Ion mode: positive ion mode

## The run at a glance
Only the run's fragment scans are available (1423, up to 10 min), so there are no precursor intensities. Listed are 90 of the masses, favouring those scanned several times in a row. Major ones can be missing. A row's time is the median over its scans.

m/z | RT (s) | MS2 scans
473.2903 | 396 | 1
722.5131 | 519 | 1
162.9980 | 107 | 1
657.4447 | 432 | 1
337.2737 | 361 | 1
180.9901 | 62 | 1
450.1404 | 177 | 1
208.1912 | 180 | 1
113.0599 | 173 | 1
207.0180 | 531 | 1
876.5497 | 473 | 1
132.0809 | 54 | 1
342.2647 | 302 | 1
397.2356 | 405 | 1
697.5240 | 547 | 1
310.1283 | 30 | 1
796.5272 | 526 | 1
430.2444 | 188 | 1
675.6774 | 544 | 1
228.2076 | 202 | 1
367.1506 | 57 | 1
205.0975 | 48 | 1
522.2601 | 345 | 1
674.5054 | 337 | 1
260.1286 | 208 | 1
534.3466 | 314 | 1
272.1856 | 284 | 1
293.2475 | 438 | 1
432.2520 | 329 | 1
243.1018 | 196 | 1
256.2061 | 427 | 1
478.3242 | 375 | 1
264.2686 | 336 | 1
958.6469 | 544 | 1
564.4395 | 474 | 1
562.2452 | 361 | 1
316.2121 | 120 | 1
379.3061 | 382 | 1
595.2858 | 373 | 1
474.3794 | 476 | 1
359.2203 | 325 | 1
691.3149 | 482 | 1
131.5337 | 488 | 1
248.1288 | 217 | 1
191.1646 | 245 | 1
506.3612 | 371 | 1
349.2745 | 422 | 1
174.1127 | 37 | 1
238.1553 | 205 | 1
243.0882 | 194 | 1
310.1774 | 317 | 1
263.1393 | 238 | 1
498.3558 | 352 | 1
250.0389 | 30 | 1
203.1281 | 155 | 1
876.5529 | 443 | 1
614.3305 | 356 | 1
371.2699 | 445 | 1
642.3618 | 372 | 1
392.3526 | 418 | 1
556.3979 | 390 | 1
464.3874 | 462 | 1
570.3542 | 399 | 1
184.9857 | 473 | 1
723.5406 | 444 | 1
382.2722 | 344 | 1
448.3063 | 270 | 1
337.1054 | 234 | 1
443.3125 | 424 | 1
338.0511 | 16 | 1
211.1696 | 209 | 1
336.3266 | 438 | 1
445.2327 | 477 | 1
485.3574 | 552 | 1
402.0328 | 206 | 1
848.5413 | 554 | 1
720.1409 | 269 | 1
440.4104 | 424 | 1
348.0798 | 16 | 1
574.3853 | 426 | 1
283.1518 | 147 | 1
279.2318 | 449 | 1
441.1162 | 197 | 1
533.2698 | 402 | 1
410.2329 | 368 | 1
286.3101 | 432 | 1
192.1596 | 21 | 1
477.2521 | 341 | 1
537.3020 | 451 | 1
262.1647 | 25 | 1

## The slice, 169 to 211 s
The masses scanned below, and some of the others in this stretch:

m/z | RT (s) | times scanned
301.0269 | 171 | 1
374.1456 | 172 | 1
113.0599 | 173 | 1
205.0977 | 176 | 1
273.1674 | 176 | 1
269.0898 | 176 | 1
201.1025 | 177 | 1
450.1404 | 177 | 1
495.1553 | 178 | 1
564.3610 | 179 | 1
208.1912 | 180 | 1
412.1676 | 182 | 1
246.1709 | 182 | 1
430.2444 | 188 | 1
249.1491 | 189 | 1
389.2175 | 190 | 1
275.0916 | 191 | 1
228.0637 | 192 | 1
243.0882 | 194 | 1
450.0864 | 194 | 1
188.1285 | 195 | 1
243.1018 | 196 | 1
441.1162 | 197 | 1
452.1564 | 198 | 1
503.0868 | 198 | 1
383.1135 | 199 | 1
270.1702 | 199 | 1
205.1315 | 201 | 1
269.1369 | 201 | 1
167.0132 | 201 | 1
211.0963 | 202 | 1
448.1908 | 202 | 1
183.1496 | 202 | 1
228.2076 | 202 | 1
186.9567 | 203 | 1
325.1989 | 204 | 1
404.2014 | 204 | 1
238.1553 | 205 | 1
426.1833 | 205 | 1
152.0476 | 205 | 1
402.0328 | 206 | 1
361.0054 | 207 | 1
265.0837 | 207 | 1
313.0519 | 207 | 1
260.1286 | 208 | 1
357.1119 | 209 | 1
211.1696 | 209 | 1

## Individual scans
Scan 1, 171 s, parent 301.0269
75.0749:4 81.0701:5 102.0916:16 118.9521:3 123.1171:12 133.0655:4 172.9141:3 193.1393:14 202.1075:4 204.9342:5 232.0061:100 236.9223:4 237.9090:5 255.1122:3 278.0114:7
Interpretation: No annotation.

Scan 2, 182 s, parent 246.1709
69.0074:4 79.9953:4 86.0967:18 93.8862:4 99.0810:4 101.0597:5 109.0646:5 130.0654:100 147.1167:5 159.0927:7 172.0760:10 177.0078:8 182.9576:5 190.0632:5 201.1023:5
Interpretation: Tentative formulas, best first: C12H24NO4+, score 0.50. Under C12H24NO4+: assigned product ions: 147.1167 C11H15+, 130.0654 C9H8N+, 109.0646 C7H9O+, 101.0597 C5H9O2+, 99.0810 C6H11O+, 86.0967 C5H12N+.

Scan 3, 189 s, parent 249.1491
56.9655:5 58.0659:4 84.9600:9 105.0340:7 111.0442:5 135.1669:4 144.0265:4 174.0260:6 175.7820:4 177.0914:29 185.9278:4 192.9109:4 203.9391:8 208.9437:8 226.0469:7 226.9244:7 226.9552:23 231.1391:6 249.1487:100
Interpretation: The ion is C15H21O3+. A better scan would help confirm this.

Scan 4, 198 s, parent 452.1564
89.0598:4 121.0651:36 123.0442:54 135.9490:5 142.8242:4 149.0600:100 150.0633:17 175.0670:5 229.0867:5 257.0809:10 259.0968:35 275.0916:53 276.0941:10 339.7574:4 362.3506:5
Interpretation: Ion formula probably C21H26NO10+.
Fragment ions: 89.0598 C4H9O2+ | 121.0651 C8H9O+ | 123.0442 C7H7O2+ | 149.0600 C9H9O2+ | 229.0867 C14H13O3+ | 257.0809 C15H13O4+ (C6H13NO6 lost) | 259.0968 C15H15O4+ (C6H11NO6 lost) | 275.0916 C15H15O5+ (C6H11NO5 lost)

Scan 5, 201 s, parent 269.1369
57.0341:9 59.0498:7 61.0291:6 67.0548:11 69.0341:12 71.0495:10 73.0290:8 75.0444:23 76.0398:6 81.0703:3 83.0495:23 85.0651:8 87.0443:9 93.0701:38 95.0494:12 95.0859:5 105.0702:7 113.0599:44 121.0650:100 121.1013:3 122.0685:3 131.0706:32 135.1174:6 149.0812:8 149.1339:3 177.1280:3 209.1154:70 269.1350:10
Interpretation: Ion formula probably C12H22NaO5+. This ion alone may not settle the call.
Fragment ions: 57.0341 C3H5O+ | 59.0498 C3H7O+ | 61.0291 C2H5O2+ | 67.0548 C5H7+ | 69.0341 C4H5O+ | 71.0495 C4H7O+ (C8H15NaO4 lost) | 73.0290 C3H5O2+ (C9H17NaO3 lost) | 75.0444 C3H7O2+ (C9H15NaO3 lost) | 83.0495 C5H7O+ (C7H15NaO4 lost) | 85.0651 C5H9O+ (C7H13NaO4 lost) | 87.0443 C4H7O2+ (C8H15NaO3 lost) | 93.0701 C7H9+ | 95.0494 C6H7O+ | 95.0859 C7H11+ (C5H11NaO5 lost) | 105.0702 C8H9+ | 113.0599 C6H9O2+ (C6H13NaO3 lost) | 121.0650 C8H9O+ | 131.0706 C6H11O3+ (C6H11NaO2 lost) | 135.1174 C10H15+ | 149.0812 C6H13O4+ (C6H9NaO lost) | 209.1154 C10H18NaO3+ (C2H4O2 lost) | 269.1350 C12H22NaO5+ (precursor)

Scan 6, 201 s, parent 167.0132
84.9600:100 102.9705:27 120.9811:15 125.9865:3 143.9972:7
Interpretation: Likely inorganic or metal-containing ion.

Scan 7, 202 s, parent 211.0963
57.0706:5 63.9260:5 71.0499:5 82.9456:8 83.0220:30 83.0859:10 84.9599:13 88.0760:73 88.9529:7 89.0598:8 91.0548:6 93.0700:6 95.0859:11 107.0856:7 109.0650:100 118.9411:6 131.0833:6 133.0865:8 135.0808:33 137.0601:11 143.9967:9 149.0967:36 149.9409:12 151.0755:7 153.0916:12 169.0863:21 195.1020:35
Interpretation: Ion formula probably C11H15O4+. A better scan would help confirm this.
Fragment ions: 57.0706 C4H9+ (C7H6O4 lost) | 71.0499 C4H7O+ (C7H8O3 lost) | 83.0859 C6H11+ (C5H4O4 lost) | 89.0598 C4H9O2+ (C7H6O2 lost) | 91.0548 C7H7+ (C4H8O4 lost) | 93.0700 C7H9+ (C4H6O4 lost) | 95.0859 C7H11+ (C4H4O4 lost) | 107.0856 C8H11+ (C3H4O4 lost) | 109.0650 C7H9O+ (C4H6O3 lost) | 135.0808 C9H11O+ (C2H4O3 lost) | 137.0601 C8H9O2+ (C3H6O2 lost) | 149.0967 C10H13O+ (CH2O3 lost) | 151.0755 C9H11O2+ (C2H4O2 lost) | 153.0916 C9H13O2+ (C2H2O2 lost) | 169.0863 C9H13O3+ (C2H2O lost)
Ranked candidates for C11H14O4 [M+H]+: 2-(2-Hydroxyethoxy)ethyl benzoate, O=C(OCCOCCO)c1ccccc1, p=39% | not listed, p=61%

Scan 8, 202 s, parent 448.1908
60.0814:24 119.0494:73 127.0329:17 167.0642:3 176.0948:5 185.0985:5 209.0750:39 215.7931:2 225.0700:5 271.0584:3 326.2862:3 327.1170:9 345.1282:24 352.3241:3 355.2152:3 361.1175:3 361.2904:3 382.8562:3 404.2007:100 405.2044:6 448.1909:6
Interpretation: Losses from the precursor: CO2 to 404.2007. Tentative formulas, best first: C22H30N3O5S+, score 0.58. Top candidate: [M+H]+ of C22H29N3O5S. Under C22H30N3O5S+: assigned product ions: 404.2007 C21H30N3O3S+, 345.1282 C18H21N2O3S+, 327.1170 C18H19N2O2S+, 209.0750 C10H13N2OS+, 127.0329 C5H7N2S+, 119.0494 C8H7O+, 60.0814 C3H10N+.

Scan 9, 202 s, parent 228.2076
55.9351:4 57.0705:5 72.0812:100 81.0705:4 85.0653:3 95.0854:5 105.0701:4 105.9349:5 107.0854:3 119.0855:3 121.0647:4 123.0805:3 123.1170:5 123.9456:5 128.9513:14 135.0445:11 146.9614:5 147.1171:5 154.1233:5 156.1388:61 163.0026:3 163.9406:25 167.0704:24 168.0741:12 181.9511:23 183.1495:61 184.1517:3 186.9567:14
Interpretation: Ion formula probably C12H26N3O+.
Fragment ions: 57.0705 C4H9+ (C8H17N3O lost) | 72.0812 C4H10N+ (C8H16N2O lost) | 95.0854 C7H11+ (C5H15N3O lost) | 121.0647 C8H9O+ | 123.1170 C9H15+ (C3H11N3O lost) | 154.1233 C9H16NO+ (C3H10N2 lost) | 156.1388 C9H18NO+ (C3H8N2 lost) | 183.1495 C10H19N2O+ (C2H7N lost)

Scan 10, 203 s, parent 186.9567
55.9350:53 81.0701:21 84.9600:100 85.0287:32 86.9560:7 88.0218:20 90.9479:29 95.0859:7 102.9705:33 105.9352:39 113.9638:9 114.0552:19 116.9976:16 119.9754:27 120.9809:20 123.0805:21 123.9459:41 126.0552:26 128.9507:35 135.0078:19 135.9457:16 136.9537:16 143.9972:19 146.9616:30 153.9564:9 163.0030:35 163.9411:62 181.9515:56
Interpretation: Likely inorganic or metal-containing ion.

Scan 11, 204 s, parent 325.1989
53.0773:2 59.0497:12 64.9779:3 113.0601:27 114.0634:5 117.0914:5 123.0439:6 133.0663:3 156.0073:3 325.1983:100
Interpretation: By mass alone: 117.0914 C6H13O2+, 113.0601 C6H9O2+, 59.0497 C3H7O+.

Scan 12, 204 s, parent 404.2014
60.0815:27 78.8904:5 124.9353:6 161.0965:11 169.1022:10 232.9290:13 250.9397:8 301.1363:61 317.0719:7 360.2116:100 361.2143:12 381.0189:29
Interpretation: Losses from the precursor: CO2 to 360.2116. By mass alone: 169.1022 C13H13+, 60.0815 C3H10N+. Tentative formulas, best first: C21H30N3O3S+, score 0.12.

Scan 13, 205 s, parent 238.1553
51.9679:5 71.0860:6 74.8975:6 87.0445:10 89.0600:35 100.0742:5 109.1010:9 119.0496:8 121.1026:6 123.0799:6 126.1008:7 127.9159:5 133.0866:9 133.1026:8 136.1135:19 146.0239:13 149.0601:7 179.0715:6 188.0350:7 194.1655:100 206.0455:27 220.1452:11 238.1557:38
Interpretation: Ion formula probably C12H20N3O2+.
Fragment ions: 71.0860 C5H11+ (C7H9N3O2 lost) | 87.0445 C4H7O2+ (C8H13N3 lost) | 109.1010 C8H13+ (C4H7N3O2 lost) | 119.0496 C8H7O+ (C4H13N3O lost) | 123.0799 C8H11O+ (C4H9N3O lost) | 149.0601 C9H9O2+ (C3H11N3 lost) | 194.1655 C11H20N3+ (CO2 lost) | 220.1452 C12H18N3O+ (H2O lost) | 238.1557 C12H20N3O2+ (precursor)

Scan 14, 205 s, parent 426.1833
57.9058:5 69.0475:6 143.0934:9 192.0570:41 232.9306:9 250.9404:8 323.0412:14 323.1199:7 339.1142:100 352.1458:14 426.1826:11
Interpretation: Tentative formulas, best first: C25H29ClNO3+, score 0.10.

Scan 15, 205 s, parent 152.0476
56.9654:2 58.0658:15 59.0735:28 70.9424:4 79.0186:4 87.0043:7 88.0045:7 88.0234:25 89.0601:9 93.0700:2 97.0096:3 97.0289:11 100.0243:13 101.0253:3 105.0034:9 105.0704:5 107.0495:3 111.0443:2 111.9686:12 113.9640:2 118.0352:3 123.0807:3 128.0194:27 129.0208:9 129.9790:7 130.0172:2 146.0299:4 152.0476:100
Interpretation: By mass alone: 111.0443 C6H7O2+, 107.0495 C7H7O+, 97.0289 C5H5O2+, 89.0601 C4H9O2+, 79.0186 C5H3O+, 58.0658 C3H8N+.

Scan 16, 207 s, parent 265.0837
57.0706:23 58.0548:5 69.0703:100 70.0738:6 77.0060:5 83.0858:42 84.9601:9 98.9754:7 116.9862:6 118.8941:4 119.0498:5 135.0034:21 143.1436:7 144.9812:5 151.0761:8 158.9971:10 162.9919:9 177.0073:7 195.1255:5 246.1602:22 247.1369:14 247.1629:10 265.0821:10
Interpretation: Ion formula probably C12H18KO4+. This ion alone may not settle the call.
Fragment ions: 57.0706 C4H9+ | 69.0703 C5H9+ (C7H9KO4 lost) | 83.0858 C6H11+ (C6H7KO4 lost) | 119.0498 C8H7O+ | 151.0761 C9H11O2+ (C3H7KO2 lost) | 265.0821 C12H18KO4+ (precursor)

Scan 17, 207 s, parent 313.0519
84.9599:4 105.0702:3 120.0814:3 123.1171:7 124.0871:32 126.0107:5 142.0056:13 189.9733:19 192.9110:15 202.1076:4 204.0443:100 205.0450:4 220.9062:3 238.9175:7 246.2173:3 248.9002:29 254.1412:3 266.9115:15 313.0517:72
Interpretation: Ion formula probably C12H14ClN4O2S+.
Fragment ions: 124.0871 C6H10N3+ (C6H4ClNO2S lost) | 126.0107 C6H5ClN+ (C6H9N3O2S lost) | 142.0056 C6H5ClNO+ (C6H9N3OS lost) | 189.9733 C6H5ClNO2S+ (C6H9N3 lost) | 204.0443 C11H9ClN2+• | 313.0517 C12H14ClN4O2S+ (precursor)

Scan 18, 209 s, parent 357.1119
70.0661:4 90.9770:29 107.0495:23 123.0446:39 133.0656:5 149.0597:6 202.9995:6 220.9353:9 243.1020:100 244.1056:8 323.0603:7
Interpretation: The ion is C15H21N2O6S+. This ion alone may not settle the call.

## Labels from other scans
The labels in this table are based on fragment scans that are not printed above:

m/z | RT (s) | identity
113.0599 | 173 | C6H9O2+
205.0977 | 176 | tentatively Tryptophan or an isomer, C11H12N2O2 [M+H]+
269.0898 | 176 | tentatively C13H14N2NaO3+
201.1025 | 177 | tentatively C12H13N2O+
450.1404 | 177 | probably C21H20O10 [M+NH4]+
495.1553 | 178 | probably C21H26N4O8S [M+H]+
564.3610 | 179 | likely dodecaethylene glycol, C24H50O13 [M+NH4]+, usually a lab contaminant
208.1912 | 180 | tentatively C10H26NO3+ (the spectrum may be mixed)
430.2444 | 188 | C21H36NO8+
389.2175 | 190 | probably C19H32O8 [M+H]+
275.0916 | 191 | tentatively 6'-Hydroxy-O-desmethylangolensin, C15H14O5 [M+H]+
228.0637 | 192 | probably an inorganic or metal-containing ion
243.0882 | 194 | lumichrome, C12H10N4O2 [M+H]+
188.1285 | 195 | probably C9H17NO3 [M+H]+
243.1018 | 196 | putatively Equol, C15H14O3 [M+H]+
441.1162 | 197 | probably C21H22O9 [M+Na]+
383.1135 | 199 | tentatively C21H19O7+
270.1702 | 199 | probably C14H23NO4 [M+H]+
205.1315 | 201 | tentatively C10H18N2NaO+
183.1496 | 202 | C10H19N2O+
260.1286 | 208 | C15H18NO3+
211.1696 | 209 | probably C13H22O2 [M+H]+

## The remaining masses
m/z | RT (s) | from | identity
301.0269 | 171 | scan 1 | unknown
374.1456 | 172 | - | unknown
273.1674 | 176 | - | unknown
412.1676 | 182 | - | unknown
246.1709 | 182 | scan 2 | unknown
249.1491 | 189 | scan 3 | probably C15H21O3+
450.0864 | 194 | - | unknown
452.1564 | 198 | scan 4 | tentatively C21H26NO10+
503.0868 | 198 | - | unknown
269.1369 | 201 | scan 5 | tentatively C12H22NaO5+
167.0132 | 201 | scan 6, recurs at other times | probably an inorganic or metal-containing ion (perhaps background, or a peak's tail)
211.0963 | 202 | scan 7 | tentatively C11H15O4+
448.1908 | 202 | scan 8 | unknown
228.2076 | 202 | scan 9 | tentatively C12H26N3O+
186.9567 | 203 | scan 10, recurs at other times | probably an inorganic or metal-containing ion (perhaps background, or a peak's tail)
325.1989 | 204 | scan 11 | unknown
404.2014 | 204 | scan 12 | unknown
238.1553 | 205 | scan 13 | tentatively C12H20N3O2+
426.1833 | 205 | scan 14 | unknown
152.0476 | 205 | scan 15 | unknown
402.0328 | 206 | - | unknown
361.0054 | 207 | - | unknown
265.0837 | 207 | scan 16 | tentatively C12H18KO4+
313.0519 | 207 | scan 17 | tentatively C12H14ClN4O2S+
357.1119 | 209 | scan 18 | probably C15H21N2O6S+